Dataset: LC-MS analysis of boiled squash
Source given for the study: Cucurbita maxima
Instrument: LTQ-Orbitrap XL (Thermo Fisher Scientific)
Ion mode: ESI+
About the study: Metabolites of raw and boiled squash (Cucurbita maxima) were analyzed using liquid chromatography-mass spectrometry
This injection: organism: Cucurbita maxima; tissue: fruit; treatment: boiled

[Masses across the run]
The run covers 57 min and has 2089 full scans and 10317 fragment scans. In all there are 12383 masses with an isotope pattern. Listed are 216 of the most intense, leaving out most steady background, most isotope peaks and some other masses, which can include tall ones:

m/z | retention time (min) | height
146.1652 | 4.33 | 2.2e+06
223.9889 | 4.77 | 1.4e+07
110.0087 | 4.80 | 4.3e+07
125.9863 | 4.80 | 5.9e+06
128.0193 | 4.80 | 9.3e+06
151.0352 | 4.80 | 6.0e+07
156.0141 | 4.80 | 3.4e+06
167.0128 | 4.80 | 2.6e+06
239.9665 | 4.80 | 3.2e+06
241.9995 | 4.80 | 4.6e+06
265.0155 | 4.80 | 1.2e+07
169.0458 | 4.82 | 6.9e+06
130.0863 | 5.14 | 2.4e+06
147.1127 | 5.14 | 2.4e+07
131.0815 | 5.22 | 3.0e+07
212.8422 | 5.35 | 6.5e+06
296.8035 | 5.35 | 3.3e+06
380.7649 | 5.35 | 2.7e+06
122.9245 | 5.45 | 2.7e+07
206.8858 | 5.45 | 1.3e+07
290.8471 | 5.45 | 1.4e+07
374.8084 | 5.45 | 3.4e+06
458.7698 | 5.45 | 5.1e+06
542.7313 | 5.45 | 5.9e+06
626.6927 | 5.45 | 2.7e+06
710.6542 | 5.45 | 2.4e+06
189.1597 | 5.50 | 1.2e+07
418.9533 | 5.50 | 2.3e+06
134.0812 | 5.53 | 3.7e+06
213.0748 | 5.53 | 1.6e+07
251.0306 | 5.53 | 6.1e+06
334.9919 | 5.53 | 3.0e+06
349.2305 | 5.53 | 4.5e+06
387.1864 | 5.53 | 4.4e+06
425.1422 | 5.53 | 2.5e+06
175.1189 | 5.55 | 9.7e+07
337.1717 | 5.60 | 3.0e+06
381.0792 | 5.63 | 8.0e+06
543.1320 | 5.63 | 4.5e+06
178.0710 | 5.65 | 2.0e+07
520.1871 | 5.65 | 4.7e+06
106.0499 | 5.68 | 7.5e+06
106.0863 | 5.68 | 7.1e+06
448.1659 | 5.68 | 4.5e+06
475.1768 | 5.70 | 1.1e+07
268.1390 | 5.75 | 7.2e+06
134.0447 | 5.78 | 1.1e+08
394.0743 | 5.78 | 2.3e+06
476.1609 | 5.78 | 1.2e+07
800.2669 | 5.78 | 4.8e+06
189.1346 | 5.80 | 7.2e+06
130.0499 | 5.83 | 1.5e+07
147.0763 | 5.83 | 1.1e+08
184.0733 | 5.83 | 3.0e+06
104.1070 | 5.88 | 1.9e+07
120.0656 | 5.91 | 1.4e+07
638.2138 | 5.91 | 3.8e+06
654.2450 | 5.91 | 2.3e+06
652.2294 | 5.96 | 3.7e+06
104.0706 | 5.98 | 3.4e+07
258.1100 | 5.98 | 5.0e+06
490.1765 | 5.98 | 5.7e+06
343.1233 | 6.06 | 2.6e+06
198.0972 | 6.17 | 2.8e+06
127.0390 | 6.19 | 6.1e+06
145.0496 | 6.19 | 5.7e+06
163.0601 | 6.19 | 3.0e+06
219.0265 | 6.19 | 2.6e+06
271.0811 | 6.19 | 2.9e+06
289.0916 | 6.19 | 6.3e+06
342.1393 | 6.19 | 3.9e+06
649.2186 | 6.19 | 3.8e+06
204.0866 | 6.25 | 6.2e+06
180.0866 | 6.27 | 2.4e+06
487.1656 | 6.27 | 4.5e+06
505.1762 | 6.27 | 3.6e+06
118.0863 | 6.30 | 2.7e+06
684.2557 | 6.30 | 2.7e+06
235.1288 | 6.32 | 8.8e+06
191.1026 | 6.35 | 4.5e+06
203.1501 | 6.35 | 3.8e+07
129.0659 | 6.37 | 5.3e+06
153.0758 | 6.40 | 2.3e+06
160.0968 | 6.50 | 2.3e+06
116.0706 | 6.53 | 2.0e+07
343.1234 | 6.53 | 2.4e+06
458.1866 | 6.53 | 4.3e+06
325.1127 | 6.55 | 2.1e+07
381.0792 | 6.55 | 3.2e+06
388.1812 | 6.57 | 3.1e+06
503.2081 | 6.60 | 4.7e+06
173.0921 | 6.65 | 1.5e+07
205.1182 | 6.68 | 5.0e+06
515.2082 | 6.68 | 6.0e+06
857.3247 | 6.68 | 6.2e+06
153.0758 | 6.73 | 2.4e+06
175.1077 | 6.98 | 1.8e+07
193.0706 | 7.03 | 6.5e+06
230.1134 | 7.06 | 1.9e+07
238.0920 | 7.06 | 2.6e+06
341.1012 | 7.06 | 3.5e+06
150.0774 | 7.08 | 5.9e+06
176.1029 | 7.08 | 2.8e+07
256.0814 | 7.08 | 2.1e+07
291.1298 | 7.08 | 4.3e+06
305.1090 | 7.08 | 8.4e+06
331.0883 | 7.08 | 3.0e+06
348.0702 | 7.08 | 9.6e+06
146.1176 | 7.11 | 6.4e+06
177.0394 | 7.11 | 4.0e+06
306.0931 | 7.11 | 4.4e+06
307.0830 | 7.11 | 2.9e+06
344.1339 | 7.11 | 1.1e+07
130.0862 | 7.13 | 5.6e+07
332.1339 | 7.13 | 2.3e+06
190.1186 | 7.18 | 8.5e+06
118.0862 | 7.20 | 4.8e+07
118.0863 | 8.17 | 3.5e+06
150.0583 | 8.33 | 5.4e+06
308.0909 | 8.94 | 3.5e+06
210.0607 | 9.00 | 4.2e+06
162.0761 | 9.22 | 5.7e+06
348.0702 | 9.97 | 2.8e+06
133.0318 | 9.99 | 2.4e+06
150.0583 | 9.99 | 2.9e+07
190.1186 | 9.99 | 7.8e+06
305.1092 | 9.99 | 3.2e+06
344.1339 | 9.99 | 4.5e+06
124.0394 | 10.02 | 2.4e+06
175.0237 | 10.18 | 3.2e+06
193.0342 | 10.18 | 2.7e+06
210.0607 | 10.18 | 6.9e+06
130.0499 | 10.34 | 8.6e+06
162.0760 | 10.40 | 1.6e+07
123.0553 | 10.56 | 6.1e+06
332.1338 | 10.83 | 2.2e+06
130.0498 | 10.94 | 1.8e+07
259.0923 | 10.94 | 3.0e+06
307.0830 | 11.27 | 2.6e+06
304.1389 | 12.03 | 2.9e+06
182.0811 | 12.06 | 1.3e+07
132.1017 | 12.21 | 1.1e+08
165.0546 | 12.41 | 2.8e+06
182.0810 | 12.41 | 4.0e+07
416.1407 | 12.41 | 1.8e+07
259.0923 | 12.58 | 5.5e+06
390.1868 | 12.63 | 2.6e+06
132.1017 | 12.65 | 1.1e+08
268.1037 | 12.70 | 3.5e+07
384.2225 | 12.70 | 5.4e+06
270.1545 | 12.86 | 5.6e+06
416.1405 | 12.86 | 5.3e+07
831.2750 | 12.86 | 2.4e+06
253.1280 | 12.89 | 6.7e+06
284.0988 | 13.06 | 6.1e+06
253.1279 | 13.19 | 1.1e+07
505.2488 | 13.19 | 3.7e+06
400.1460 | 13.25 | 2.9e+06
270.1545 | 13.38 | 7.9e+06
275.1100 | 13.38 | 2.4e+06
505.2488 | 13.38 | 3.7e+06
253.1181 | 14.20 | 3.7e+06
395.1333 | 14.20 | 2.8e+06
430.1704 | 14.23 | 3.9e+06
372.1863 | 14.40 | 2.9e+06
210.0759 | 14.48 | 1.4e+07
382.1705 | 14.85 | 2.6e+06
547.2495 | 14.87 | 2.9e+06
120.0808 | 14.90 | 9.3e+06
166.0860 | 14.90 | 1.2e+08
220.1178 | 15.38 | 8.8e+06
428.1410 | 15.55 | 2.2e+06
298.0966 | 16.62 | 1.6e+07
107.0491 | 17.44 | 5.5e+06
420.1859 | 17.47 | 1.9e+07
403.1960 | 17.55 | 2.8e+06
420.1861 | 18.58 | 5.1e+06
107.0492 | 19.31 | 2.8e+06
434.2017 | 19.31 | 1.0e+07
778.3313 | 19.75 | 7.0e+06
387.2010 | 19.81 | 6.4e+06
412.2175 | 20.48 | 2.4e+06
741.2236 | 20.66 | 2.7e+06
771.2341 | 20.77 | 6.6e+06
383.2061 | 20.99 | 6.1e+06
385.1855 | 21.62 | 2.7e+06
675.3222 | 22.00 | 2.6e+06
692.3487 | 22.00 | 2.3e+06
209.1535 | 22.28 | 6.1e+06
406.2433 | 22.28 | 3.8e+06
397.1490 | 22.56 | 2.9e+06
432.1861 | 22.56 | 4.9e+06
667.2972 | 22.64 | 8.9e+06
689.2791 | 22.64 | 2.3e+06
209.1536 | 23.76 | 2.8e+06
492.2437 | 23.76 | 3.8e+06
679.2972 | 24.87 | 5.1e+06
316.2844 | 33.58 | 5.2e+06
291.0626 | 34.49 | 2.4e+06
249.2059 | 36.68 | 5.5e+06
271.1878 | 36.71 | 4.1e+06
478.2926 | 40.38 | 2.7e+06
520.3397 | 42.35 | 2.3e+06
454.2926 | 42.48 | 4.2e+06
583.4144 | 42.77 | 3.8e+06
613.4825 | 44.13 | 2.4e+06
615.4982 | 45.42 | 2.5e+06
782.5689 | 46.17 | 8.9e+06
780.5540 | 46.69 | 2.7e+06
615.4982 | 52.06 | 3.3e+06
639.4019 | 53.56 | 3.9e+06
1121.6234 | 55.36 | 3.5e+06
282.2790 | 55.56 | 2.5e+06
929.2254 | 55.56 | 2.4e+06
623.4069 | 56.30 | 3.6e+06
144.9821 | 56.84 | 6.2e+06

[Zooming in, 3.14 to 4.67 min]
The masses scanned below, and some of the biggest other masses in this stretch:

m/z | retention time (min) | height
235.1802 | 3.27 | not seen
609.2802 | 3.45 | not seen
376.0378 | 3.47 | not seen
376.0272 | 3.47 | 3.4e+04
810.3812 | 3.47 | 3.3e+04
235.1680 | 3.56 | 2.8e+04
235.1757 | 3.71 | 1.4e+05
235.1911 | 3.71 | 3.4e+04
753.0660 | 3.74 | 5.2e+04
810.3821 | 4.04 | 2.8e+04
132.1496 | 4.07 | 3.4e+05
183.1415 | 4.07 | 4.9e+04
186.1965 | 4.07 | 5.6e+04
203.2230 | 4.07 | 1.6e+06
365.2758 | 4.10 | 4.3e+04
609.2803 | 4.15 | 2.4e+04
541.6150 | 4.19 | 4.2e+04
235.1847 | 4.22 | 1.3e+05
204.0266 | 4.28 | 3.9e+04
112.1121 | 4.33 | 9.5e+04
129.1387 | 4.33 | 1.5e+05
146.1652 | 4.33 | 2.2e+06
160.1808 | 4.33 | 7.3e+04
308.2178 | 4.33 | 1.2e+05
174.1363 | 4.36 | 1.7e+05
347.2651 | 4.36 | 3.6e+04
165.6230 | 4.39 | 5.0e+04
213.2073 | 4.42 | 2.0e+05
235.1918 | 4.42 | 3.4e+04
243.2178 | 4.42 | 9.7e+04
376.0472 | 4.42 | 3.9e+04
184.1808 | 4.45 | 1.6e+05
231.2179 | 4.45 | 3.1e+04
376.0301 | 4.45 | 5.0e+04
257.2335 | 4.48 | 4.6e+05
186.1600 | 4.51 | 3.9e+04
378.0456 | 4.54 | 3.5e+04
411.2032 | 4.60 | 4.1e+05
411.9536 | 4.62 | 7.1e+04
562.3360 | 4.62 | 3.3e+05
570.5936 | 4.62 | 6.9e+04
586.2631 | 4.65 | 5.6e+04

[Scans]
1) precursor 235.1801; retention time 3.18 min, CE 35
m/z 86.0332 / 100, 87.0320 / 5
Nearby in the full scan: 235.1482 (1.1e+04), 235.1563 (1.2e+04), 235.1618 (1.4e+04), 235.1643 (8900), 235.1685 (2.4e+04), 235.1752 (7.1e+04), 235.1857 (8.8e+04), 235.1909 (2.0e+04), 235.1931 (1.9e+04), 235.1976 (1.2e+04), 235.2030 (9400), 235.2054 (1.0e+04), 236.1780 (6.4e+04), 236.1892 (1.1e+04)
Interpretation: Tentative composition C14H23N2O+. Some main peaks are unassigned, so the spectrum may be mixed.

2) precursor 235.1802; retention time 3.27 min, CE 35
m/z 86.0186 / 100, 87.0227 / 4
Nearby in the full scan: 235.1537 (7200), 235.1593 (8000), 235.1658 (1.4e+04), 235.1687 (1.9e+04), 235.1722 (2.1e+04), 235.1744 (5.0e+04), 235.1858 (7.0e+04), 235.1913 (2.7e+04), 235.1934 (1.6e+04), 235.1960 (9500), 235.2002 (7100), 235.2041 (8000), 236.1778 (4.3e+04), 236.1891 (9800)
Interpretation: Tentative composition C14H23N2O+. Some main peaks are unassigned, so the spectrum may be mixed.

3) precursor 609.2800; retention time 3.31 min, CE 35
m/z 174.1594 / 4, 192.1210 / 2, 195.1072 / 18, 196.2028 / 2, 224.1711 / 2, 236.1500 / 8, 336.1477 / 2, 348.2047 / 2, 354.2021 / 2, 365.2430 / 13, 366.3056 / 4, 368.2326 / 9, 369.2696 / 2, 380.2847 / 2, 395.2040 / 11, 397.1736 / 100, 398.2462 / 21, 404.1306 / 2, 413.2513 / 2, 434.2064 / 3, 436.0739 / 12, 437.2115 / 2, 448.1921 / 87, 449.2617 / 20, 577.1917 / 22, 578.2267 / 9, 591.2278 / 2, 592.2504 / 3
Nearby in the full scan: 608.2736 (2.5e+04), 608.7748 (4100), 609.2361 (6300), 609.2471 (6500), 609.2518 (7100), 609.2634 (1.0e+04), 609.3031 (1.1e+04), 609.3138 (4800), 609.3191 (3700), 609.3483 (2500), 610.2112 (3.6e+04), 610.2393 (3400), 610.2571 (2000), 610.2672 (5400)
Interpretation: [M+H]+ of C33H40N2O9; probably Reserpine, COC(=O)C1C2CC3c4[nH]c5cc(OC)ccc5c4CCN3CC2CC(OC(=O)c2cc(OC)c(OC)c(OC)c2)C1OC or a near isomer. This scan alone may not settle the call.
Chance of each structure for C33H40N2O9 [M+H]+:
Reserpine, COC(=O)C1C2CC3c4[nH]c5cc(OC)ccc5c4CCN3CC2CC(OC(=O)c2cc(OC)c(OC)c(OC)c2)C1OC: 40%
Methoserpidine, COC(=O)C1C2CC3c4[nH]c5ccc(OC)cc5c4CCN3CC2CC(OC(=O)c2cc(OC)c(OC)c(OC)c2)C1OC: 11%
other: 49%

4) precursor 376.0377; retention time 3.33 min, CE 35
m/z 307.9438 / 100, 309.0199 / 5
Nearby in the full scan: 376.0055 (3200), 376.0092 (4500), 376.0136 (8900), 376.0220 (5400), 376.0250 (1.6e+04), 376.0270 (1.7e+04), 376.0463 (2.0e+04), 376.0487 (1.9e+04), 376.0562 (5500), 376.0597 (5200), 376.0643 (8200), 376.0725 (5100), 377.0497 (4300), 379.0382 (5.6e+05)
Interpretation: Composition C15H17Cl3N3O2+; not identified further. This scan alone may not settle the call. Some main peaks are unassigned, so the spectrum may be mixed.

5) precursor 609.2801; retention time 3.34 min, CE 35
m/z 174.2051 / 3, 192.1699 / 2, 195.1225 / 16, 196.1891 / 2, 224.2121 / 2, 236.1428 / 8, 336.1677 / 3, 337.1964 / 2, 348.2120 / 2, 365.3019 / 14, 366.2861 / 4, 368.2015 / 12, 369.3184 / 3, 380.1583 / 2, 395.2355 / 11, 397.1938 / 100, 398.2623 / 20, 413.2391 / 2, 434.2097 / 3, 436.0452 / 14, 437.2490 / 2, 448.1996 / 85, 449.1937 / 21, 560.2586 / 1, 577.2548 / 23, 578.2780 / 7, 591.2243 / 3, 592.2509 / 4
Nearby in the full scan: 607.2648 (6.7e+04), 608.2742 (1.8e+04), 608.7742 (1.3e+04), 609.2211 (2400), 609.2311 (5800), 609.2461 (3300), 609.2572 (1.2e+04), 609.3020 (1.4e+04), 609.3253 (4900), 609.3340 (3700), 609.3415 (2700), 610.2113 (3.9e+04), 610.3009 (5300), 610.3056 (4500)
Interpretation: Neutral losses: CH4O to 577.2548. Assigned ions: 577.2548 C32H37N2O8+, 195.1225 C8H19O5+. [M+H]+ of C33H40N2O9; best candidate, uncertain: Reserpine, COC(=O)C1C2CC3c4[nH]c5cc(OC)ccc5c4CCN3CC2CC(OC(=O)c2cc(OC)c(OC)c(OC)c2)C1OC.
Chance of each structure for C33H40N2O9 [M+H]+:
Reserpine, COC(=O)C1C2CC3c4[nH]c5cc(OC)ccc5c4CCN3CC2CC(OC(=O)c2cc(OC)c(OC)c(OC)c2)C1OC: 62%
other: 38%

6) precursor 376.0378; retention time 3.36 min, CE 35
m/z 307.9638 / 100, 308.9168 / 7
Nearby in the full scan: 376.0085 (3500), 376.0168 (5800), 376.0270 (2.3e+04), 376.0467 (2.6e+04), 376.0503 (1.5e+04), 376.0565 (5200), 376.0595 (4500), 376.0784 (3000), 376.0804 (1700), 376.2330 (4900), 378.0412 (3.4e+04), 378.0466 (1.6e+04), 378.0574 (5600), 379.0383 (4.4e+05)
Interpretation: Composition C15H17Cl3N3O2+; not identified further. This scan alone may not settle the call. Some main peaks are unassigned, so the spectrum may be mixed.

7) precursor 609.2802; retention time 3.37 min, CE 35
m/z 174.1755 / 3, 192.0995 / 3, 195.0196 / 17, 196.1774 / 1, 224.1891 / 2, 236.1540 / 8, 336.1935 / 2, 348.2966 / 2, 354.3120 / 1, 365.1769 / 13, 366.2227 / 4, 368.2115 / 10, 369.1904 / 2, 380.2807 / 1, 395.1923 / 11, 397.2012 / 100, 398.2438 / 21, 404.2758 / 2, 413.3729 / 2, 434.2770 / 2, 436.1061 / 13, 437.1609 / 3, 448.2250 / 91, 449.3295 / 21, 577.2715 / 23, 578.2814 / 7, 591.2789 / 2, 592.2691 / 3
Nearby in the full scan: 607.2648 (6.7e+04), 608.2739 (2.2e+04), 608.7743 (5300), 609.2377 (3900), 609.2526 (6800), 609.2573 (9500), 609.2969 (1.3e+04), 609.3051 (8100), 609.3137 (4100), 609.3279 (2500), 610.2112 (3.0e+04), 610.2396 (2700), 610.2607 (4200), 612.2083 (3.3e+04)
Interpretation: [M+H]+ of C33H40N2O9; probably Reserpine, COC(=O)C1C2CC3c4[nH]c5cc(OC)ccc5c4CCN3CC2CC(OC(=O)c2cc(OC)c(OC)c(OC)c2)C1OC or a near isomer. This scan alone may not settle the call.
Chance of each structure for C33H40N2O9 [M+H]+:
Reserpine, COC(=O)C1C2CC3c4[nH]c5cc(OC)ccc5c4CCN3CC2CC(OC(=O)c2cc(OC)c(OC)c(OC)c2)C1OC: 40%
Methoserpidine, COC(=O)C1C2CC3c4[nH]c5ccc(OC)cc5c4CCN3CC2CC(OC(=O)c2cc(OC)c(OC)c(OC)c2)C1OC: 14%
COC(=O)C1=C(OC)C(OC(=O)c2cc(OC)c(OC)c(OC)c2)CC2CN3CCC4c5ccc(OC)cc5NC4C3CC12: 4%
other: 42%

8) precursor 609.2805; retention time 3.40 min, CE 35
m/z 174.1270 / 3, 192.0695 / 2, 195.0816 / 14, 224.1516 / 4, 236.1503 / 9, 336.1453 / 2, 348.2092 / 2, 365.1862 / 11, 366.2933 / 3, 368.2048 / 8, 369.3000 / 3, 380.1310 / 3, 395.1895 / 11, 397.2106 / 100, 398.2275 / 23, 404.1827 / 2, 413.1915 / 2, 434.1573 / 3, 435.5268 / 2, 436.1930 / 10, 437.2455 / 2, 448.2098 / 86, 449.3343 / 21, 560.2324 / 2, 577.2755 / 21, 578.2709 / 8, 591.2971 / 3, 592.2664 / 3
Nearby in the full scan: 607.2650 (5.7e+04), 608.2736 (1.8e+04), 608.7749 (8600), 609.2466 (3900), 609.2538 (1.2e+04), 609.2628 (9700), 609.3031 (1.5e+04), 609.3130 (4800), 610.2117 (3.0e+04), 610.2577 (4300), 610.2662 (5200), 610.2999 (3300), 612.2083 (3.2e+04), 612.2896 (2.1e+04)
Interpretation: Fragment formulas: 448.2098 C27H30NO5+, 397.2106 C23H29N2O4+, 195.0816 C14H11O+. [M+H]+ of C33H40N2O9; best candidate, uncertain: Reserpine, COC(=O)C1C2CC3c4[nH]c5cc(OC)ccc5c4CCN3CC2CC(OC(=O)c2cc(OC)c(OC)c(OC)c2)C1OC.
Chance of each structure for C33H40N2O9 [M+H]+:
Reserpine, COC(=O)C1C2CC3c4[nH]c5cc(OC)ccc5c4CCN3CC2CC(OC(=O)c2cc(OC)c(OC)c(OC)c2)C1OC: 56%
Methoserpidine, COC(=O)C1C2CC3c4[nH]c5ccc(OC)cc5c4CCN3CC2CC(OC(=O)c2cc(OC)c(OC)c(OC)c2)C1OC: 16%
COC(=O)C1=C(OC)C(OC(=O)c2cc(OC)c(OC)c(OC)c2)CC2CN3CCC4c5ccc(OC)cc5NC4C3CC12: 3%
other: 25%

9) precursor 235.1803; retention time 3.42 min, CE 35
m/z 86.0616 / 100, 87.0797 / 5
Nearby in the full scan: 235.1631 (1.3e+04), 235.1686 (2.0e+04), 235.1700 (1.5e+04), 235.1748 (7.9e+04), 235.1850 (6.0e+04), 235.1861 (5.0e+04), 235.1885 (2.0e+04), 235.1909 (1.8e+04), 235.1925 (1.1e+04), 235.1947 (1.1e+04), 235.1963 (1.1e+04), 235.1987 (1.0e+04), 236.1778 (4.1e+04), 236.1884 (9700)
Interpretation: Fragment formulas: 87.0797 C5H11O+, 86.0616 C4H8NO+. Tentative composition C14H23N2O+.

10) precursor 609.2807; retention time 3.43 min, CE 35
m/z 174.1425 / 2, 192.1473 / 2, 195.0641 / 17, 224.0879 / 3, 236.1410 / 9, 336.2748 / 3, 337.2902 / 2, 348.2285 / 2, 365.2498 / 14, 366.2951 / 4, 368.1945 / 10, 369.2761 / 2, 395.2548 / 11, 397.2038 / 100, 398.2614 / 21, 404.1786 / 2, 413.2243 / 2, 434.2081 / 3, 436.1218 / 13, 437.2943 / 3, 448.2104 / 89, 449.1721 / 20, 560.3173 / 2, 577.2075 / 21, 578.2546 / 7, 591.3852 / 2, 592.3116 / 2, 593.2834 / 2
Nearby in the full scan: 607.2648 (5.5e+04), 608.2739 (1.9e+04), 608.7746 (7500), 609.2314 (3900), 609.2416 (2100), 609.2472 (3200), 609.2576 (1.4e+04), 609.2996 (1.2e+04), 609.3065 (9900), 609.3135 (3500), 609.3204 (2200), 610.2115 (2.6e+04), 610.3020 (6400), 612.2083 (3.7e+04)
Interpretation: [M+H]+ of C33H40N2O9; best candidate, uncertain: Reserpine, COC(=O)C1C2CC3c4[nH]c5cc(OC)ccc5c4CCN3CC2CC(OC(=O)c2cc(OC)c(OC)c(OC)c2)C1OC. This scan alone may not settle the call.
Chance of each structure for C33H40N2O9 [M+H]+:
Reserpine, COC(=O)C1C2CC3c4[nH]c5cc(OC)ccc5c4CCN3CC2CC(OC(=O)c2cc(OC)c(OC)c(OC)c2)C1OC: 53%
Methoserpidine, COC(=O)C1C2CC3c4[nH]c5ccc(OC)cc5c4CCN3CC2CC(OC(=O)c2cc(OC)c(OC)c(OC)c2)C1OC: 6%
other: 41%

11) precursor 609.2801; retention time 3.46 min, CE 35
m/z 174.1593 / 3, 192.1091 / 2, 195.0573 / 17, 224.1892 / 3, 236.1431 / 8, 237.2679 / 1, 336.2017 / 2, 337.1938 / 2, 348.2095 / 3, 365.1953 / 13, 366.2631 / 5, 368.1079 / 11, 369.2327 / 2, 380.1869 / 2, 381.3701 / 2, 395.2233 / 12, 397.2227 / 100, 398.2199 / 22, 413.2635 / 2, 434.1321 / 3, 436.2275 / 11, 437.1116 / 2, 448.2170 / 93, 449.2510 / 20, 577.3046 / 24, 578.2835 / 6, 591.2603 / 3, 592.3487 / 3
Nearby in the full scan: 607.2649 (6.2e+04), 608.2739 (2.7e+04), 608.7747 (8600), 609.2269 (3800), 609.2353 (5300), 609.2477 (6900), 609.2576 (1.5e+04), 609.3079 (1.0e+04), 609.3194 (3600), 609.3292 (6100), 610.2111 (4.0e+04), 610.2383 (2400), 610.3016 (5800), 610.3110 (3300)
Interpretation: [M+H]+ of C33H40N2O9; best candidate, uncertain: Reserpine, COC(=O)C1C2CC3c4[nH]c5cc(OC)ccc5c4CCN3CC2CC(OC(=O)c2cc(OC)c(OC)c(OC)c2)C1OC. This scan alone may not settle the call.
Chance of each structure for C33H40N2O9 [M+H]+:
Reserpine, COC(=O)C1C2CC3c4[nH]c5cc(OC)ccc5c4CCN3CC2CC(OC(=O)c2cc(OC)c(OC)c(OC)c2)C1OC: 50%
Methoserpidine, COC(=O)C1C2CC3c4[nH]c5ccc(OC)cc5c4CCN3CC2CC(OC(=O)c2cc(OC)c(OC)c(OC)c2)C1OC: 26%
other: 24%

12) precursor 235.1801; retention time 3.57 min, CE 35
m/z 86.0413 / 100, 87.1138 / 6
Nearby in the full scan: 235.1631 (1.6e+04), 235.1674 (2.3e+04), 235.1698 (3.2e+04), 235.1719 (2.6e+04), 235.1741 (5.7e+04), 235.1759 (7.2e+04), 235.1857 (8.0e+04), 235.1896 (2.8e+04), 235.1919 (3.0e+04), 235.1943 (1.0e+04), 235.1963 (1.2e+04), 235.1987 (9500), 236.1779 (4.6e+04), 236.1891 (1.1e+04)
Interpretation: Tentative composition C14H23N2O+. Some main peaks are unassigned, so the spectrum may be mixed.

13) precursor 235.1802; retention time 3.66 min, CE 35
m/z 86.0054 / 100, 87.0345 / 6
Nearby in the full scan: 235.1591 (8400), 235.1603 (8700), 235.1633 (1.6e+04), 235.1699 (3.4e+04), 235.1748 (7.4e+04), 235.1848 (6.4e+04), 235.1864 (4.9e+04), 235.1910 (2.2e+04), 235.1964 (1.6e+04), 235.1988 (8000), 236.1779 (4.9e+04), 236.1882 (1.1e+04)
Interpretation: Tentative composition C14H23N2O+. Some main peaks are unassigned, so the spectrum may be mixed.

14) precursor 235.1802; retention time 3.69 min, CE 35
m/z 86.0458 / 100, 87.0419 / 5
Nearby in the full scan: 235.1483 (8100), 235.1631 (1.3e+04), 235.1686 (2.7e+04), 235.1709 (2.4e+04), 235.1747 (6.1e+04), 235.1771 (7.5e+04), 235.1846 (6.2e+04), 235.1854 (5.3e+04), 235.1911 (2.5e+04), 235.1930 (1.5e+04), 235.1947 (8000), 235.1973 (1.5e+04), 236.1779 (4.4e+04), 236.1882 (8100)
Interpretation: Tentative composition C14H23N2O+. Some main peaks are unassigned, so the spectrum may be mixed.

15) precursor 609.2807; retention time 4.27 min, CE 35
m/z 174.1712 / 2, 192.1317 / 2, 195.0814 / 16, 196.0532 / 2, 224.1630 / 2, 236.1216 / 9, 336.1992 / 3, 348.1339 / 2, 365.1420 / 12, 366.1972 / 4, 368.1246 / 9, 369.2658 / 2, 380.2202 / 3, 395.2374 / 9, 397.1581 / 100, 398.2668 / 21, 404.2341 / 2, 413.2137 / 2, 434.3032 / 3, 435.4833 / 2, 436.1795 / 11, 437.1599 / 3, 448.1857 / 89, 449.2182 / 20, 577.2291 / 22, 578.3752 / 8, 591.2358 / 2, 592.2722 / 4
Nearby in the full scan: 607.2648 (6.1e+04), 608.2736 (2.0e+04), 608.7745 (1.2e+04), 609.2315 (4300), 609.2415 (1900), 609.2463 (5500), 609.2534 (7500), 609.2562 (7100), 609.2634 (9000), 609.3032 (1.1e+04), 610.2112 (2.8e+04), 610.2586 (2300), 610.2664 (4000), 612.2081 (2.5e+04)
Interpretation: [M+H]+ of C33H40N2O9; probably Reserpine, COC(=O)C1C2CC3c4[nH]c5cc(OC)ccc5c4CCN3CC2CC(OC(=O)c2cc(OC)c(OC)c(OC)c2)C1OC or a near isomer. This scan alone may not settle the call.
Chance of each structure for C33H40N2O9 [M+H]+:
Reserpine, COC(=O)C1C2CC3c4[nH]c5cc(OC)ccc5c4CCN3CC2CC(OC(=O)c2cc(OC)c(OC)c(OC)c2)C1OC: 32%
Methoserpidine, COC(=O)C1C2CC3c4[nH]c5ccc(OC)cc5c4CCN3CC2CC(OC(=O)c2cc(OC)c(OC)c(OC)c2)C1OC: 16%
COC(=O)C1=C(OC)C(OC(=O)c2cc(OC)c(OC)c(OC)c2)CC2CN3CCC4c5ccc(OC)cc5NC4C3CC12: 3%
other: 49%

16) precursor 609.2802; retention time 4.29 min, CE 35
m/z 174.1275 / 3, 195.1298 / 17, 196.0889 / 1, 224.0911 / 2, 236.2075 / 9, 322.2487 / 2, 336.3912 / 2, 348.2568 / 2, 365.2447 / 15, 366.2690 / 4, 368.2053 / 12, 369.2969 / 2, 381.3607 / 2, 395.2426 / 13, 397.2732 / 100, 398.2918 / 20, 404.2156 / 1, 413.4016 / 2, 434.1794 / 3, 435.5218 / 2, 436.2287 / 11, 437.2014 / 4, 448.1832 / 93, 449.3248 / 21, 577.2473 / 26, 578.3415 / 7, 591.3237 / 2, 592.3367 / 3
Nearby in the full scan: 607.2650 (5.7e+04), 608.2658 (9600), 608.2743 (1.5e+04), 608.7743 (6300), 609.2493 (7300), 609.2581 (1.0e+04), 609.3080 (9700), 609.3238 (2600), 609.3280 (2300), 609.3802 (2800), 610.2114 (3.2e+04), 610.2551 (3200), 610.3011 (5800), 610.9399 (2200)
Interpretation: Tentative composition C33H41N2O9+. This scan alone may not settle the call.
Chance of each structure for C33H40N2O9 [M+H]+:
Reserpine, COC(=O)C1C2CC3c4[nH]c5cc(OC)ccc5c4CCN3CC2CC(OC(=O)c2cc(OC)c(OC)c(OC)c2)C1OC: 20%
Methoserpidine, COC(=O)C1C2CC3c4[nH]c5ccc(OC)cc5c4CCN3CC2CC(OC(=O)c2cc(OC)c(OC)c(OC)c2)C1OC: 15%
COC(=O)C1=C(OC)C(OC(=O)c2cc(OC)c(OC)c(OC)c2)CC2CN3CCC4c5ccc(OC)cc5NC4C3CC12: 5%
other: 60%

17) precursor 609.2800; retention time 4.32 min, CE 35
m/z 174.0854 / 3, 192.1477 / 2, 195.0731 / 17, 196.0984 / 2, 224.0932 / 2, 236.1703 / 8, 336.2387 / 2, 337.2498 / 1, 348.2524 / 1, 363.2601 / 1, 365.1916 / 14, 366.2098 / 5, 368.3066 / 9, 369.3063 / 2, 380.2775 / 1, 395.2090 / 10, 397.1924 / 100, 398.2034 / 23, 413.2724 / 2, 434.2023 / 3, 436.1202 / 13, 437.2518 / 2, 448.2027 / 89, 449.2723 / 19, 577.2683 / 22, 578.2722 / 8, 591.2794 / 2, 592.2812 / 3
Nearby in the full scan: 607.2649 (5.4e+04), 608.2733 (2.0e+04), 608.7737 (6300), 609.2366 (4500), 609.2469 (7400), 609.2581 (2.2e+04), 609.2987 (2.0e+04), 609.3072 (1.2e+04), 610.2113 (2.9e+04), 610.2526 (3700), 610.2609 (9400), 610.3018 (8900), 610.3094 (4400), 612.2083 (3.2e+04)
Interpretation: [M+H]+ of C33H40N2O9; best candidate, uncertain: Reserpine, COC(=O)C1C2CC3c4[nH]c5cc(OC)ccc5c4CCN3CC2CC(OC(=O)c2cc(OC)c(OC)c(OC)c2)C1OC.
Chance of each structure for C33H40N2O9 [M+H]+:
Reserpine, COC(=O)C1C2CC3c4[nH]c5cc(OC)ccc5c4CCN3CC2CC(OC(=O)c2cc(OC)c(OC)c(OC)c2)C1OC: 62%
other: 38%

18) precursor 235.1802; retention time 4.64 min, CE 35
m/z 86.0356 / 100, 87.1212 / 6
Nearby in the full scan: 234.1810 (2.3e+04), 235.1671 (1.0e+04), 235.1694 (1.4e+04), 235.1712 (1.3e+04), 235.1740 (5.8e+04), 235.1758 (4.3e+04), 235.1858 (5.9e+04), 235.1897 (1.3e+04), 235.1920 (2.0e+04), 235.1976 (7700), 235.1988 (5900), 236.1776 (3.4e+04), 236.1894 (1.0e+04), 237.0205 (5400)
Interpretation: Tentative composition C14H23N2O+. Some main peaks are unassigned, so the spectrum may be mixed.

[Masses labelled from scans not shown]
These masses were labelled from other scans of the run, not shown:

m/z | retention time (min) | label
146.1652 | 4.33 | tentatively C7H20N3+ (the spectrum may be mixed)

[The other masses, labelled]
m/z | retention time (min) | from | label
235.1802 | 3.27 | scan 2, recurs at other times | tentatively C14H23N2O+ (the spectrum may be mixed) (not in the survey scan, so doubtful) (perhaps background, or a peak's tail)
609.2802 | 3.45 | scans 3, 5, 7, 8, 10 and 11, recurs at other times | likely Reserpine or an isomer, C33H40N2O9 [M+H]+, often an added standard (not in the survey scan, so doubtful) (perhaps background, or a peak's tail)
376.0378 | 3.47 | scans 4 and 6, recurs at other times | probably C15H17Cl3N3O2+ (the spectrum may be mixed) (not in the survey scan, so doubtful) (perhaps background, or a peak's tail)
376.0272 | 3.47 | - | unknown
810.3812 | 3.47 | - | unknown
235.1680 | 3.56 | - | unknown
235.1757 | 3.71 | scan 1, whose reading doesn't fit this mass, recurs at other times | unknown (perhaps background, or a peak's tail)
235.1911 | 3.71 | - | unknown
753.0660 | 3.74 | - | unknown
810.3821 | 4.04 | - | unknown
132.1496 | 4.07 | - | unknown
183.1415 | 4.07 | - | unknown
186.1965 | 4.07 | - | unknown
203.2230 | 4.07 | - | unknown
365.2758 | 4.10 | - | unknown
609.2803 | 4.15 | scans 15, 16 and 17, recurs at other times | likely Reserpine or an isomer, C33H40N2O9 [M+H]+, often an added standard (perhaps background, or a peak's tail)
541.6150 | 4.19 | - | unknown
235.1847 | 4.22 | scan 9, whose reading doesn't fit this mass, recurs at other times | unknown (perhaps background, or a peak's tail)
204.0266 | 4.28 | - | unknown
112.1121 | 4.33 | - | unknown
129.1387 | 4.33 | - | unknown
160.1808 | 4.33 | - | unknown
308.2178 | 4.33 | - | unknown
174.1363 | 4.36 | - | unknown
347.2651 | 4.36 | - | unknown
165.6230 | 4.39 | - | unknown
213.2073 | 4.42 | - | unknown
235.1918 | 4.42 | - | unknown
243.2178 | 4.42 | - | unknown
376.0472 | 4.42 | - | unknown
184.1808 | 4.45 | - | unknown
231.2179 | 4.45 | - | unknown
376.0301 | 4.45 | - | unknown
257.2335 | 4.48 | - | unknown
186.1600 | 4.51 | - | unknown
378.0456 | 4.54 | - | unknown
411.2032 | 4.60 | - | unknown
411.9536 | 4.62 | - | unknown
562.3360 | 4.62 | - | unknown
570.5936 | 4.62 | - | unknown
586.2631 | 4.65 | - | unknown